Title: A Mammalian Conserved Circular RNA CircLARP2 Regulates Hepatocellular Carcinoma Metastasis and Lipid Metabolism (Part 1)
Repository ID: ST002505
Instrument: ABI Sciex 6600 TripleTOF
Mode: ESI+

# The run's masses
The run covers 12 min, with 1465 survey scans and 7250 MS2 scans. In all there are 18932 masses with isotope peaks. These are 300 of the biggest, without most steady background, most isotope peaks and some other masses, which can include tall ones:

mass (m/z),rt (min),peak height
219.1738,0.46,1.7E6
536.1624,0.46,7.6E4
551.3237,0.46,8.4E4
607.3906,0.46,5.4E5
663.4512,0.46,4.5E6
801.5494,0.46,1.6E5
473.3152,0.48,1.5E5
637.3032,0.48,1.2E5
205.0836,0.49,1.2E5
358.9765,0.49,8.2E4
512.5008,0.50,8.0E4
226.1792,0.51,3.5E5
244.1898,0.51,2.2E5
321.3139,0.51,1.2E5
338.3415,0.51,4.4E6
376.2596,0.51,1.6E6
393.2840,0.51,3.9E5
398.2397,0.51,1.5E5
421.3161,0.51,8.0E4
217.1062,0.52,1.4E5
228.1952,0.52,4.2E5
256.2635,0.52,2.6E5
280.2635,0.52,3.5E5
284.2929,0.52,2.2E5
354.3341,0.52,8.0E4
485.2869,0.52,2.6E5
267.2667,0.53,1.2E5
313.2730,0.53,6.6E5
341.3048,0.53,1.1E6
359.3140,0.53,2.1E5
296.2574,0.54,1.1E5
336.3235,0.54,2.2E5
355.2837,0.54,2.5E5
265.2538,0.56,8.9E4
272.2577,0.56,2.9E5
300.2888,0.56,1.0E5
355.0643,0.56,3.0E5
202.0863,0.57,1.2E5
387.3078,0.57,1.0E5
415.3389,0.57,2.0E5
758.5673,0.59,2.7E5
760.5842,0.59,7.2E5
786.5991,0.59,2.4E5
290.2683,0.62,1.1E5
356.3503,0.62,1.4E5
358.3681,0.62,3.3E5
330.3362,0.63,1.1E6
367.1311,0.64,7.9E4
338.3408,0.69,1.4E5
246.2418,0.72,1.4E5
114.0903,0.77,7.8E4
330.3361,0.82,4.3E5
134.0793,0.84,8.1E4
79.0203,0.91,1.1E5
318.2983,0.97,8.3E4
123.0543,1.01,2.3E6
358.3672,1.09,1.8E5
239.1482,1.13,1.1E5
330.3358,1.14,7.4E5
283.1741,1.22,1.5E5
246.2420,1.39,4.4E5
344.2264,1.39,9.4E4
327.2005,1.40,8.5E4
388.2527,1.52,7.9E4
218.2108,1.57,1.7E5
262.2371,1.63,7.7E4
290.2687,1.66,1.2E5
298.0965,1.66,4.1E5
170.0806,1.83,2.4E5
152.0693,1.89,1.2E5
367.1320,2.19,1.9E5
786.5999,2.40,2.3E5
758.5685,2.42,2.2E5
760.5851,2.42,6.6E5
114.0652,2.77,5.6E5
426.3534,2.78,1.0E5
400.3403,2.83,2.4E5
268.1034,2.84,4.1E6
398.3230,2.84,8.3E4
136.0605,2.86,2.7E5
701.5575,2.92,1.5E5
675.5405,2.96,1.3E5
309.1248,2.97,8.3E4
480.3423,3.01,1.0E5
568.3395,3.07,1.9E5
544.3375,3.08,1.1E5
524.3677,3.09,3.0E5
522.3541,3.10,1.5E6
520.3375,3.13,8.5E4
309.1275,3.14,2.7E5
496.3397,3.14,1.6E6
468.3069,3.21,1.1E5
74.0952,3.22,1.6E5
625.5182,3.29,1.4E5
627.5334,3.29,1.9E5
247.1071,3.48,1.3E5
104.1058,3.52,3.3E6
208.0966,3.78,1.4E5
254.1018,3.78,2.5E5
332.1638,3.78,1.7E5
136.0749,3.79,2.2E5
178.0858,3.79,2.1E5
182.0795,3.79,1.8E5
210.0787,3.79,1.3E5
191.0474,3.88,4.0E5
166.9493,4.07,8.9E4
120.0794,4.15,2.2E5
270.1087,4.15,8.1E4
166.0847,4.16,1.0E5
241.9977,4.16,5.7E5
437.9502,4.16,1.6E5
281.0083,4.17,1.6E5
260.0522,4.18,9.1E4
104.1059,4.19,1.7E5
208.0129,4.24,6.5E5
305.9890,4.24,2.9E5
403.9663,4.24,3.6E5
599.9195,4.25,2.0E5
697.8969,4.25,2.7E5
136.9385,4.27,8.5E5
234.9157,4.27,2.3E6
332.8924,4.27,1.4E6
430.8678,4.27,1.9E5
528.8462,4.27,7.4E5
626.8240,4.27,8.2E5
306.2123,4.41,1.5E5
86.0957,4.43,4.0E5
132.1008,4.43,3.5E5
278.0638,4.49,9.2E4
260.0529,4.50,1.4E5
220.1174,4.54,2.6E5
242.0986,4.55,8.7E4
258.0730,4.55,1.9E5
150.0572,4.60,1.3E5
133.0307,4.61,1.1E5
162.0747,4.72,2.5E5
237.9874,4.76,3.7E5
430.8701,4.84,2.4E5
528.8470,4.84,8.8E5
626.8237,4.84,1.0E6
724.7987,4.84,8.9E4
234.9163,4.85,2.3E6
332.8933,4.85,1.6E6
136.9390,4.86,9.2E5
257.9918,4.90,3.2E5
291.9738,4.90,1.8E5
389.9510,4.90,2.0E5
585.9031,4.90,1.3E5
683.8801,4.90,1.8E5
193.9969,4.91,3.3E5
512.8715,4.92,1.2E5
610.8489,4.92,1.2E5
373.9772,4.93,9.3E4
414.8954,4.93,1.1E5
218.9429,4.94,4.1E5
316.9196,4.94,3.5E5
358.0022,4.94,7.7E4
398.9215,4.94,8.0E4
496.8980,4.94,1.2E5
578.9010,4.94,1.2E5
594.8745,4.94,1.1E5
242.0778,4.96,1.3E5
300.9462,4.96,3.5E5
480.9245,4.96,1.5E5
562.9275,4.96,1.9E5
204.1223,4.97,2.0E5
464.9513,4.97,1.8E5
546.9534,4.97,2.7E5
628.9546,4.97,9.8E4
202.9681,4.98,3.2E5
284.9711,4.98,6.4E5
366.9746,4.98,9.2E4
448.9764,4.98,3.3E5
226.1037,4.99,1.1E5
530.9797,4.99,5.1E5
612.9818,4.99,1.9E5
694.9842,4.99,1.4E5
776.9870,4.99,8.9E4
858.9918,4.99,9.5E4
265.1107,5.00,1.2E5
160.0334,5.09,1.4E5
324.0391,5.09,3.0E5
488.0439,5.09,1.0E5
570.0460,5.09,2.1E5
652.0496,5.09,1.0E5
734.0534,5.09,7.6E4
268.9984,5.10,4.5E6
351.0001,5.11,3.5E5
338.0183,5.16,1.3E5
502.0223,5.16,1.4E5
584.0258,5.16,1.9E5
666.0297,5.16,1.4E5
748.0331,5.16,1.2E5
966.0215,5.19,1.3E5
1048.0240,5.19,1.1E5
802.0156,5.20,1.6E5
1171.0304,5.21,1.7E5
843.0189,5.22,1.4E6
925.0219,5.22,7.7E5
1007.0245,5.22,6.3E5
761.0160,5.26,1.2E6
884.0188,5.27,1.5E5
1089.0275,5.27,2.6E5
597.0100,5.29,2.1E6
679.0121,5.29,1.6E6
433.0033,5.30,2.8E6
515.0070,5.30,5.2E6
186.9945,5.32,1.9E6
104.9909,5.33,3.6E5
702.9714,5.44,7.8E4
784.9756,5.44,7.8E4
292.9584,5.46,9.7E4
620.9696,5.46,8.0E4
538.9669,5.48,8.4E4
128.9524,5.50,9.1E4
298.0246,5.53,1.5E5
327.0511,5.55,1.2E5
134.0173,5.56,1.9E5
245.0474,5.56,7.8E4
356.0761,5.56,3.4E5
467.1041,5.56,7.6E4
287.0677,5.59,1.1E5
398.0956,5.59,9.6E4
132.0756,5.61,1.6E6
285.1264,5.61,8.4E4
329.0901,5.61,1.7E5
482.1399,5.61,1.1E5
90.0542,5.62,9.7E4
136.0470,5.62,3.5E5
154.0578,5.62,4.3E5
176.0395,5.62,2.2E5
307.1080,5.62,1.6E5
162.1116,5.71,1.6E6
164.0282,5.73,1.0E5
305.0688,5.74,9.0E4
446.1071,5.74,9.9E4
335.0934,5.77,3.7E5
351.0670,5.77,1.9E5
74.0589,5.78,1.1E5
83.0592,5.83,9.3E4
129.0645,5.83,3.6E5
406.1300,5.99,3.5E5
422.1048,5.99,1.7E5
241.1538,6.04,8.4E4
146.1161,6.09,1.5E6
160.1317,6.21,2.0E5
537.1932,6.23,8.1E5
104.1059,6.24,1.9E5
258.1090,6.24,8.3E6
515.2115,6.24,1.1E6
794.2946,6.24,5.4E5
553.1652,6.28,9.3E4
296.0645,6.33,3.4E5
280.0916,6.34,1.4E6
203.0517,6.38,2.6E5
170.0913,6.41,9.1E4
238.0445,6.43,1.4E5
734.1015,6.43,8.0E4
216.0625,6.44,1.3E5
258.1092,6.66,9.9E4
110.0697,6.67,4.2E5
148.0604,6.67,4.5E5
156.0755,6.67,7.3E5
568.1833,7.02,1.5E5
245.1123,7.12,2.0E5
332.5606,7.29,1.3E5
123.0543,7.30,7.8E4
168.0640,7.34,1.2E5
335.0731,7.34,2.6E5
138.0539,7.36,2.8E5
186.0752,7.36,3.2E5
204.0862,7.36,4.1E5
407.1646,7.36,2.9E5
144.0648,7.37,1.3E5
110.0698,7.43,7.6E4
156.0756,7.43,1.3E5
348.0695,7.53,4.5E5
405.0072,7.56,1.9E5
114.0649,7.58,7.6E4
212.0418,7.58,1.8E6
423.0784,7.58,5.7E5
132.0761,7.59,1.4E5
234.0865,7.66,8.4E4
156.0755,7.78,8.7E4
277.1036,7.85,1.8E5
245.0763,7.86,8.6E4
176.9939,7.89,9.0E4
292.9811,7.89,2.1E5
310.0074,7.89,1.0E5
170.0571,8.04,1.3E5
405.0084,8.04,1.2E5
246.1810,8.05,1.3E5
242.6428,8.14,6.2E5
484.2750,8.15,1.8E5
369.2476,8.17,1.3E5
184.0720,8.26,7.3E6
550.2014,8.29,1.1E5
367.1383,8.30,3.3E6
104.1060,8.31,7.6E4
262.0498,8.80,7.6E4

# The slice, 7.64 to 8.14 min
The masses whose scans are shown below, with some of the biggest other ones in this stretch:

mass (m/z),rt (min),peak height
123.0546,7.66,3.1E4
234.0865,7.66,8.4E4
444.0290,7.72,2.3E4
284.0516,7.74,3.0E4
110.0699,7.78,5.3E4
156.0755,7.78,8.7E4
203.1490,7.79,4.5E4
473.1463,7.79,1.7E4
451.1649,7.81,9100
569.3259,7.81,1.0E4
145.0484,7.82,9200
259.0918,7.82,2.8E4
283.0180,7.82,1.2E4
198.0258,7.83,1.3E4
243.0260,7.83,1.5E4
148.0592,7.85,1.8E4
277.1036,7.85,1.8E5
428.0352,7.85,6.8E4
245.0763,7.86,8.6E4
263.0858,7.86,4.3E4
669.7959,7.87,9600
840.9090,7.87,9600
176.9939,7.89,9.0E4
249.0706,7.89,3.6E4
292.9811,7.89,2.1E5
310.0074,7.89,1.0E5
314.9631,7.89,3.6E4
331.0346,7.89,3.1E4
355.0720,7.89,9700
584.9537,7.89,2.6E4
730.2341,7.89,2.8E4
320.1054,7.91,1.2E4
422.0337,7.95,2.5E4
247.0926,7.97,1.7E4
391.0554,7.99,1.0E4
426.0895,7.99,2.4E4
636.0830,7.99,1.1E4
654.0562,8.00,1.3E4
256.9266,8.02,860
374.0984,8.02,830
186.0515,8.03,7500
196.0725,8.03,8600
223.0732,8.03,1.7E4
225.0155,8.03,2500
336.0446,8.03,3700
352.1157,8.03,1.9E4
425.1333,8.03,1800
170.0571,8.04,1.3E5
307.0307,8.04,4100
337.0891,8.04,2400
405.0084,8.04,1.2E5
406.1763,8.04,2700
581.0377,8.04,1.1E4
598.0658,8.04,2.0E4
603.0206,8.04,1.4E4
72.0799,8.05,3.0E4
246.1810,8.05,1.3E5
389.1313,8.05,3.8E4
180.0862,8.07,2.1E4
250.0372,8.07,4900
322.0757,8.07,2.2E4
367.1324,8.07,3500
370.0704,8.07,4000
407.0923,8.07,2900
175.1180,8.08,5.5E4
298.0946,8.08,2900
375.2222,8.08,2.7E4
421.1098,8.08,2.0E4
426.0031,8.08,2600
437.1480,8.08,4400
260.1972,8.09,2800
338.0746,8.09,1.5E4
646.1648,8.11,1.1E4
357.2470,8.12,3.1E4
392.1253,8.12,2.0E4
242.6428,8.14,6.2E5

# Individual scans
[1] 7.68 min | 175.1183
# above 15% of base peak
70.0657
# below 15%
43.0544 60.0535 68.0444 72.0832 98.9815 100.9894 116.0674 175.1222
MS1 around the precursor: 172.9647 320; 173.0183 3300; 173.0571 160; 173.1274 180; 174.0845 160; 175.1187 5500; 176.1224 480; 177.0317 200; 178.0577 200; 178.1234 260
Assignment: [M+H]+ of C6H14N4O2, probably Arginine, NC(N)=NCCCC(N)C(=O)O. Estimated probability 0.79. Likely class: Carboxylic acids and derivatives. A better scan would help confirm this.
Candidates for C6H14N4O2 [M+H]+, with the chance of each:
- 0.79 Arginine, NC(N)=NCCCC(N)C(=O)O
- 0.21 none of these

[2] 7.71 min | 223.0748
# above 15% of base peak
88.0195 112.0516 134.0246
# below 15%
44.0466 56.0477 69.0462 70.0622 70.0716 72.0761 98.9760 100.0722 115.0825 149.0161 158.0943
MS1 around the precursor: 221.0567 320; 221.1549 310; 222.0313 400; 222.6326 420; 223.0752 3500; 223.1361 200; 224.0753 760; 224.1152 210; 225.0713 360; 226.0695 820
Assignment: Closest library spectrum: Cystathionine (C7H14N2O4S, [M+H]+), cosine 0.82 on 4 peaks; too weak to name it. No confident formula.

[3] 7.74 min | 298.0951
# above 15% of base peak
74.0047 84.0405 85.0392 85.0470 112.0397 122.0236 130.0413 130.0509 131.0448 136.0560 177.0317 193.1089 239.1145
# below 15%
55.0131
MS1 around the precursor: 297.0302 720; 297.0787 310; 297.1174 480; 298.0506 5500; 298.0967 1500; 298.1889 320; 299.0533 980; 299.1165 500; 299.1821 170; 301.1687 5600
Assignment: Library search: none. No confident formula. Small ions: 112.0397 C5H6NO2+, 85.0392 C3H5N2O+. The spectrum may be mixed.

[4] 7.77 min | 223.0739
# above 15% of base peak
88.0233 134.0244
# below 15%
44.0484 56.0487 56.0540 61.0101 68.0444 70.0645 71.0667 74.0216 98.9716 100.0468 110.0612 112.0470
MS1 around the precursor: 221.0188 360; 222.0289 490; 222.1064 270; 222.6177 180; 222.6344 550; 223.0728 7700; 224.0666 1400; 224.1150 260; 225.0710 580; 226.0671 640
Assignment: Best ion formula, uncertain: C7H15N2O4S+. The call may need more than this one scan. Much of the strong signal is not assigned to this ion.

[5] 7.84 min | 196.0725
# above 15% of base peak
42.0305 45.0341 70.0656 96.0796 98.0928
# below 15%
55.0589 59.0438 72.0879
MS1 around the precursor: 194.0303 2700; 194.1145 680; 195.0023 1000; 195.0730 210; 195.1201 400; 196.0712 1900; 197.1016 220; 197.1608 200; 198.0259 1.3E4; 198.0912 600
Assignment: Best ion formula, uncertain: C6H15NO4P+. A better scan would help confirm this.

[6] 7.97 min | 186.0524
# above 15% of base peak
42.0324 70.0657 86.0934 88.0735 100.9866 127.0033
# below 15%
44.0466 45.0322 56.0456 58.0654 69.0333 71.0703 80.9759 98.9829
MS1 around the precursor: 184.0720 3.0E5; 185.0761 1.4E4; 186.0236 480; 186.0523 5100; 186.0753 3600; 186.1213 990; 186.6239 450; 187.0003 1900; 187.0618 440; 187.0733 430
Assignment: Ion formula C4H13NO5P+; adduct and structure open. The spectrum may be mixed.

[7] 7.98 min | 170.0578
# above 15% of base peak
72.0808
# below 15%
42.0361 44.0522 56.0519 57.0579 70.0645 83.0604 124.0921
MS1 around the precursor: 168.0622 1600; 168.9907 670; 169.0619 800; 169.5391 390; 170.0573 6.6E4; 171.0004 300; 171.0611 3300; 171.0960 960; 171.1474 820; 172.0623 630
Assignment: [M+H]+ of C4H12NO4P, probably Demanyl phosphate, CN(C)CCOP(=O)(O)O. Estimated probability 0.78. Likely class: Organic phosphoric acids and derivatives.
Candidates for C4H12NO4P [M+H]+, with the chance of each:
- 0.78 Demanyl phosphate, CN(C)CCOP(=O)(O)O
- 0.22 none of these

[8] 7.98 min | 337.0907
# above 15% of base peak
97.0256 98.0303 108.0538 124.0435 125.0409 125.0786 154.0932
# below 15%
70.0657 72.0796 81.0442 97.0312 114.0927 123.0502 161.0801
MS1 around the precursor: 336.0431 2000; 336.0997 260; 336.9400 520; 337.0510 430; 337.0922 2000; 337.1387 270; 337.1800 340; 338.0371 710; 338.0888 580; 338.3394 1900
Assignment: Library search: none. No confident formula. Small ions: 72.0796 C4H10N+, 70.0657 C4H8N+. The spectrum may be mixed.

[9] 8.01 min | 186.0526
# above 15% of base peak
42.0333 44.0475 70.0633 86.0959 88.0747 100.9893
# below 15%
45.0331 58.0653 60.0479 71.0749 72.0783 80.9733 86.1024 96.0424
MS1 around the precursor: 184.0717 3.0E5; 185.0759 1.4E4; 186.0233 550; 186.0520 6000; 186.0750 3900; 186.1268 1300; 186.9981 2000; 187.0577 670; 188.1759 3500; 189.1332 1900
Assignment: [M+H]+ of C4H12NO5P; best candidate, uncertain: 2-(2-hydroxyethylamino)ethyl dihydrogen phosphate, O=P(O)(O)OCCNCCO. The spectrum may be mixed.

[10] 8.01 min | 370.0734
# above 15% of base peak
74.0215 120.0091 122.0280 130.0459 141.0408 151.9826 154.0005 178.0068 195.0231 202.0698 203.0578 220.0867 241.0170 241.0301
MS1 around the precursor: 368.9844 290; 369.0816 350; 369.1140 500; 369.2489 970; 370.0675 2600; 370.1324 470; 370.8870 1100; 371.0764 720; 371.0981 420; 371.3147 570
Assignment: Best ion formula, uncertain: C11H20N3O7S2+. Estimated probability 0.82.

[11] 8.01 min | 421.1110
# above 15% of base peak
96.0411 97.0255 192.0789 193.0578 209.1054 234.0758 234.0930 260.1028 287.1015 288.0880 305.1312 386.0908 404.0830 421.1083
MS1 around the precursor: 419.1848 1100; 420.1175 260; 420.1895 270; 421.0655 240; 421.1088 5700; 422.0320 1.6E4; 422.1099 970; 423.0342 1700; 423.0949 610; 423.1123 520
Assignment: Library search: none. No confident formula. Mass differences fit NH3 to 404.0830.

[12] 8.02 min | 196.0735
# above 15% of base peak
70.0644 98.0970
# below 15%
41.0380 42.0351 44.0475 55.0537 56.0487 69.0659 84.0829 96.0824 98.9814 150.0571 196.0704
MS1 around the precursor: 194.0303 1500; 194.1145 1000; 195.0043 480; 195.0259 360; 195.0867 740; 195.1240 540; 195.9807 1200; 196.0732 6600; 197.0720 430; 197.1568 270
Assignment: Likely formula C6H14NO4P ([M+H]+, ion C6H15NO4P+). Estimated probability 0.79.

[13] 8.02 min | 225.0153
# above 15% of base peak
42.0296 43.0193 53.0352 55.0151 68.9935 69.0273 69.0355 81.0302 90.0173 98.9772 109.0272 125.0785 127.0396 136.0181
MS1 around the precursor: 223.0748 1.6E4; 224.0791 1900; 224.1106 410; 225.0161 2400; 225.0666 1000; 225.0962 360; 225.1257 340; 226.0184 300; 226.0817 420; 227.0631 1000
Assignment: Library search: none. No confident formula. Mass differences fit H3PO4 to 127.0396. Small ions: 43.0193 C2H3O+.

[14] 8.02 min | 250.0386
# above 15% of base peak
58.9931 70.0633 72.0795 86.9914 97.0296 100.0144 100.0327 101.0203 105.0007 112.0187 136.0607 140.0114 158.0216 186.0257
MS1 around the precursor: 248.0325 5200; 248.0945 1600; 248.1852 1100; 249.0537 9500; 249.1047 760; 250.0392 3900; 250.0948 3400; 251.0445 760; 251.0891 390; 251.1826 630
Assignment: Likely formula C8H11NO6S ([M+H]+, ion C8H12NO6S+). Estimated probability 0.75. Likely class: Carboxylic acids and derivatives. A better scan would help confirm this. The spectrum may be mixed.

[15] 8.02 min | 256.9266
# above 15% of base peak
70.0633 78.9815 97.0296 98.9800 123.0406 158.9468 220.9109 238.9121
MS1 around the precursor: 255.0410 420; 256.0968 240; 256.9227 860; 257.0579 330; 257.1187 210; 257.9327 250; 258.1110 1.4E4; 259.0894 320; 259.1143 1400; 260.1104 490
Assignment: Reads as inorganic or metal-containing ion. Estimated probability 0.80.

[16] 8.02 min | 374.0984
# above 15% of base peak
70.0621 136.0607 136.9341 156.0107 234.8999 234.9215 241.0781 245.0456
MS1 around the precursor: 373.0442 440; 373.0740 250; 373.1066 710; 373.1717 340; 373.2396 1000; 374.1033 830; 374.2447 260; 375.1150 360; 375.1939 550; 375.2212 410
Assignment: Ion formula C12H21N3NaO7S+; adduct and structure open. This ion alone may not settle the call.

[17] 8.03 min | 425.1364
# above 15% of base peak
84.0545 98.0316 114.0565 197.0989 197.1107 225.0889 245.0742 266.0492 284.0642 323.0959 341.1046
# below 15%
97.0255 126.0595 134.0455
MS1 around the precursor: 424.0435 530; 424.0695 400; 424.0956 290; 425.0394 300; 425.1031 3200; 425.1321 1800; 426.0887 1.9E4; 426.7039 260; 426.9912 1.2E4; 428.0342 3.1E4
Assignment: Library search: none. No confident formula. Small ions: 84.0545 C3H6N3+. The spectrum may be mixed.

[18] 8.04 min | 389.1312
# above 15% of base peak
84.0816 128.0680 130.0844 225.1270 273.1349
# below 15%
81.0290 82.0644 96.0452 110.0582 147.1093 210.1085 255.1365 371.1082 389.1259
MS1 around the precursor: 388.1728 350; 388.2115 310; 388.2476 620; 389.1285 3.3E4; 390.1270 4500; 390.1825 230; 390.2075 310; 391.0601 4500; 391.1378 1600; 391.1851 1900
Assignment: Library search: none. No confident formula. Small ions: 96.0452 C5H6NO+, 84.0816 C5H10N+. Possible markers: 84.0816 (lysine or pipecolate immonium).

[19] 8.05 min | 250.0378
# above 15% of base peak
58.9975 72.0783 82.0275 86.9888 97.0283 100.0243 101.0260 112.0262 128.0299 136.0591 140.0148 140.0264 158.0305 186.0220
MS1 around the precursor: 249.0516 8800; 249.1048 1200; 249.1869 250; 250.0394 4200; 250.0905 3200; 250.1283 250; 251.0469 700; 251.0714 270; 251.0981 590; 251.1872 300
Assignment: Likely formula C8H11NO6S ([M+H]+, ion C8H12NO6S+). Estimated probability 0.77. Likely class: Carboxylic acids and derivatives. The spectrum may be mixed.
Candidates for C8H11NO6S [M+H]+, with the chance of each:
- 0.07 O=C(O)CCC(=O)C(=O)NC(CS)C(=O)O (in silico)
- 0.04 O=C(CCC(=O)C(=O)O)NC(CS)C(=O)O (in silico)
- 0.89 none of these

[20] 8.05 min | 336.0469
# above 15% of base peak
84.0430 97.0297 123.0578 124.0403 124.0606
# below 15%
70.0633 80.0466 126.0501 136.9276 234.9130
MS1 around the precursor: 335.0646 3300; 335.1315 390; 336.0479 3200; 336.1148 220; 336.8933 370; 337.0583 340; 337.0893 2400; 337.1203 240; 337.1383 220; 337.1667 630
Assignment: [M+H]+ of C11H14NO9P, probably nicotinate mononucleotide, O=C([O-])c1ccc[n+](C2OC(COP(=O)(O)O)C(O)C2O)c1. Estimated probability 0.84. Likely class: Pyrimidine nucleotides.
Candidates for C11H14NO9P [M+H]+, with the chance of each:
- 0.84 nicotinate mononucleotide, O=C([O-])c1ccc[n+](C2OC(COP(=O)(O)O)C(O)C2O)c1
- 0.05 O=C(O)c1cccc[n+]1C1OC(COP(=O)([O-])O)C(O)C1O
- 0.05 O=C(OC1OC(COP(=O)(O)O)C(O)C1O)c1cccnc1
- 0.06 none of these

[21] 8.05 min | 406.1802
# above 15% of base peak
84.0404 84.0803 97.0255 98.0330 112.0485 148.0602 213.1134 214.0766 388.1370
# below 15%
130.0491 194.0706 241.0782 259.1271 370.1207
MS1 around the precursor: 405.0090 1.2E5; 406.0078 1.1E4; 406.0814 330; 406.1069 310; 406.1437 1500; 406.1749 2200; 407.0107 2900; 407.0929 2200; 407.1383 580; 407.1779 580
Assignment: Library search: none. No confident formula. Small ions: 84.0803 C5H10N+. Possible markers: 84.0803 (lysine or pipecolate immonium).

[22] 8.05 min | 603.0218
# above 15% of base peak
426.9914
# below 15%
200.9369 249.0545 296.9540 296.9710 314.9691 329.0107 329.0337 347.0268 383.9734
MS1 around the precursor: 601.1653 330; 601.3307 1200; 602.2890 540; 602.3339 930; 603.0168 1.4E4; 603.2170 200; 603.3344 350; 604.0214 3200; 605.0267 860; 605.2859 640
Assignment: Tentatively Uridine 5'-diphosphoglucuronic acid, O=C(O)C1OC(OP(=O)(O)OP(=O)(O)OCC2OC(n3ccc(=O)[nH]c3=O)C(O)C2O)C(O)C(O)C1O or a related isomer (C15H22N2O18P2, [M+Na]+). Estimated probability 0.51. Likely class: Pyrimidine nucleotides.

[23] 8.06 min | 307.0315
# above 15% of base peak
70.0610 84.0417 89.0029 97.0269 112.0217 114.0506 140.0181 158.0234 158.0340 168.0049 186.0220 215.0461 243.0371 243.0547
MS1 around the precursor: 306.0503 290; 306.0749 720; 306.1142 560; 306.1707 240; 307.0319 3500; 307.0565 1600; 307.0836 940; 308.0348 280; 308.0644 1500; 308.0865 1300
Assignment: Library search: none. Candidate ion formulas, none certain: C12H11N4O2S2+ 0.15.

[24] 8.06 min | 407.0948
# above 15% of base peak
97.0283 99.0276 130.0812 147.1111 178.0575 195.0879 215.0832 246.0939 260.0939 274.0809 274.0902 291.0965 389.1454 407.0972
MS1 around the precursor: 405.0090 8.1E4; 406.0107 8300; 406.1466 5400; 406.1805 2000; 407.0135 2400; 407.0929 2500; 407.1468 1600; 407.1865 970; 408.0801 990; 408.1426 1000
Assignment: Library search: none. Candidate ion formulas, none certain: C15H23N2O7S2+ 0.12. Small ions: 147.1111 C6H15N2O2+. The spectrum may be mixed.

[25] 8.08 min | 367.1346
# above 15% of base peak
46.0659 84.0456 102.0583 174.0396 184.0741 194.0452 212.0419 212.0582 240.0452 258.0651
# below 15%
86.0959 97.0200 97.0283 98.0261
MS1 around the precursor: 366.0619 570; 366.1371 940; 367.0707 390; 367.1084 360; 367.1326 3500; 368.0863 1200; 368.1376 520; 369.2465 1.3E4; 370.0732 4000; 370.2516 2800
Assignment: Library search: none. No confident formula. Small ions: 86.0959 C5H12N+, 84.0456 C4H6NO+, 46.0659 C2H8N+. Possible markers: 84.0456 (glutamate or glutamine fragment).

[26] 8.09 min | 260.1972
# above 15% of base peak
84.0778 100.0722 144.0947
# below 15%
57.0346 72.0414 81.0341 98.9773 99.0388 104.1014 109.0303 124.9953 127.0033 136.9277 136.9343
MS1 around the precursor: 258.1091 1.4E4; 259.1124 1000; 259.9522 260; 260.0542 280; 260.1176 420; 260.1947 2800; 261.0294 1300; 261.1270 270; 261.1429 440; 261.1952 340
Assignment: Ion formula C12H26N3O3+; adduct and structure open. A better scan would help confirm this.

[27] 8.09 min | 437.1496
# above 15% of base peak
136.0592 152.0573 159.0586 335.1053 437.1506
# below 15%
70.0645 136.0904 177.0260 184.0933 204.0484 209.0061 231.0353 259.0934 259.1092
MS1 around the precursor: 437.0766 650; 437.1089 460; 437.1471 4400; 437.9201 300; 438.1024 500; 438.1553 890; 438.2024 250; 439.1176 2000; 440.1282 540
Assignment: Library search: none. Candidate ion formulas, none certain: C22H24F3N2O2S+ 0.71; C19H25N4O6S+ 0.08. Top candidate: [M+H]+ of C22H23F3N2O2S. Small ions: 70.0645 C4H8N+. Possible markers: 70.0645 (proline immonium).

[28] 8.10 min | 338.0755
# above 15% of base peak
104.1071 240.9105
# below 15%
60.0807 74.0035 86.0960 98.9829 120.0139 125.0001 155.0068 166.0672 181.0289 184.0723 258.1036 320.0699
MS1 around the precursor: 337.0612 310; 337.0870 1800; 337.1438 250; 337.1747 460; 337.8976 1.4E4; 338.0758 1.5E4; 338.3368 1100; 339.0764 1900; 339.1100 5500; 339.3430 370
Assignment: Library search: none. No confident formula. Small ions: 104.1071 C5H14NO+, 86.0960 C5H12N+. Possible markers: 104.1071 (choline). The spectrum may be mixed.

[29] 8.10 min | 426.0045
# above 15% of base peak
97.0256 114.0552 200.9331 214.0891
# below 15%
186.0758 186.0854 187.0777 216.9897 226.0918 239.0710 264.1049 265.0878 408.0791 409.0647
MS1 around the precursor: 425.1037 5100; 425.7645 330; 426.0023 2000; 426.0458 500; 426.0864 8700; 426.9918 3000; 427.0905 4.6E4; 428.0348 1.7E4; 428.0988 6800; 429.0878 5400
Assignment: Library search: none. No confident formula. Small ions: 114.0552 C5H8NO2+. The spectrum may be mixed.

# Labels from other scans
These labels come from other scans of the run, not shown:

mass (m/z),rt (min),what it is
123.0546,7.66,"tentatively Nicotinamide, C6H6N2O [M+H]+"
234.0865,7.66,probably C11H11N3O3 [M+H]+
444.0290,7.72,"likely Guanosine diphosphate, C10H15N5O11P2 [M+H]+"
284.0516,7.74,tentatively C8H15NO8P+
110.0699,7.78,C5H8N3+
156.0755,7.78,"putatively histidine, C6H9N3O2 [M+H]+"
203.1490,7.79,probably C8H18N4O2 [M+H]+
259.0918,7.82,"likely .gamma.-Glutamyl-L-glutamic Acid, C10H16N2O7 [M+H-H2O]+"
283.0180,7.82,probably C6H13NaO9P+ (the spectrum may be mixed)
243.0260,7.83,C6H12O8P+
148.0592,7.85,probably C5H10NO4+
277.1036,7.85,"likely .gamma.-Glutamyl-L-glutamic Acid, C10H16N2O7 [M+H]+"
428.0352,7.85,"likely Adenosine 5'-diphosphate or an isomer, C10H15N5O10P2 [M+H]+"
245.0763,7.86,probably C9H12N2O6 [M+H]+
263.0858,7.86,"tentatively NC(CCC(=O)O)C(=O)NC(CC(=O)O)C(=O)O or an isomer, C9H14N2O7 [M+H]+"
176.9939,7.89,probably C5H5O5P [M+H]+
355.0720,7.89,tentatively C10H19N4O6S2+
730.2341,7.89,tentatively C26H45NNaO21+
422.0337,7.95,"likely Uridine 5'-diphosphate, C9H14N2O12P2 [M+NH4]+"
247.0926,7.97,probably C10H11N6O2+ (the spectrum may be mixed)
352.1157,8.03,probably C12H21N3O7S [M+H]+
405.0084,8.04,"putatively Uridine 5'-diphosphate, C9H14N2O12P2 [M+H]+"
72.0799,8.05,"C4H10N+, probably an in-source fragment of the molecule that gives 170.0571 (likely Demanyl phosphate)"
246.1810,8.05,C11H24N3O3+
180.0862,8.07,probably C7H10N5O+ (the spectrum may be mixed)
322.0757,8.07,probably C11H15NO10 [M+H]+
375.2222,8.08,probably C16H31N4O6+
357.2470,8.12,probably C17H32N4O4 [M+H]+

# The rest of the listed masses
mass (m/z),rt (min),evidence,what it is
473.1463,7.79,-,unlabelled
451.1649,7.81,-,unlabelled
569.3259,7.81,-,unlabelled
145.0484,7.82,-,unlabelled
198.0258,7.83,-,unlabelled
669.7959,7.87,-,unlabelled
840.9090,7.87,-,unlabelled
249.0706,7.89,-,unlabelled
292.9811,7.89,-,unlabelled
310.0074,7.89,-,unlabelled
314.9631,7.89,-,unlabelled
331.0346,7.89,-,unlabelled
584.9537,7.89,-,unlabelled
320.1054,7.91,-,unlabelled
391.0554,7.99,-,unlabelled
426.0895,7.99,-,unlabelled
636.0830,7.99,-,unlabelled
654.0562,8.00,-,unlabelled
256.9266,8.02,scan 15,probably an inorganic or metal-containing ion
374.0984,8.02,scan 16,probably C12H21N3NaO7S+
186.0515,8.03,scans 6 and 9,"tentatively 2-(2-hydroxyethylamino)ethyl dihydrogen phosphate, C4H12NO5P [M+H]+ (the spectrum may be mixed)"
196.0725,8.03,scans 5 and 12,probably C6H14NO4P [M+H]+
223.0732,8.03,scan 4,tentatively C7H15N2O4S+ (the spectrum may be mixed)
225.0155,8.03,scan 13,unlabelled
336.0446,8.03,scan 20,"likely nicotinate mononucleotide, C11H14NO9P [M+H]+"
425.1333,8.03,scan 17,unlabelled
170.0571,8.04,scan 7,"likely Demanyl phosphate, C4H12NO4P [M+H]+"
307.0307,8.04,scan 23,unlabelled
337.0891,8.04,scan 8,unlabelled
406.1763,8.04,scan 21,unlabelled
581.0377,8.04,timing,probably [M+H]+ of the molecule that gives 603.0206 (tentatively Uridine 5'-diphosphoglucuronic acid or an isomer)
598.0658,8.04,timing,probably [M+NH4]+ of the molecule that gives 603.0206 (tentatively Uridine 5'-diphosphoglucuronic acid or an isomer)
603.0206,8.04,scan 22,"tentatively Uridine 5'-diphosphoglucuronic acid or an isomer, C15H22N2O18P2 [M+Na]+"
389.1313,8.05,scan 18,unlabelled
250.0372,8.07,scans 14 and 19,probably C8H11NO6S [M+H]+ (the spectrum may be mixed)
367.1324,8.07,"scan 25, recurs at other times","unlabelled (perhaps background, or a peak's tail)"
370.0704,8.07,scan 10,tentatively C11H20N3O7S2+
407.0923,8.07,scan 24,unlabelled
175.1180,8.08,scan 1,"likely Arginine, C6H14N4O2 [M+H]+"
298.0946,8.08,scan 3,unlabelled
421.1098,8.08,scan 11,unlabelled
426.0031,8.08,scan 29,unlabelled
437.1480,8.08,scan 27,unlabelled
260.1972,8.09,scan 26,probably C12H26N3O3+
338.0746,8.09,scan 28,unlabelled
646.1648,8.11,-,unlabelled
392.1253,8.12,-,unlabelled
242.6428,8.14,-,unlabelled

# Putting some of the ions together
- At 8.04 min, 2 masses probably come from one molecule, likely Demanyl phosphate (C4H12NO4P): 170.0571 [M+H]+ and 72.0799 fragment.
- At 8.04 min, 3 masses probably come from one molecule, tentatively Uridine 5'-diphosphoglucuronic acid or an isomer (C15H22N2O18P2): 603.0206 [M+Na]+, 581.0377 [M+H]+ and 598.0658 [M+NH4]+.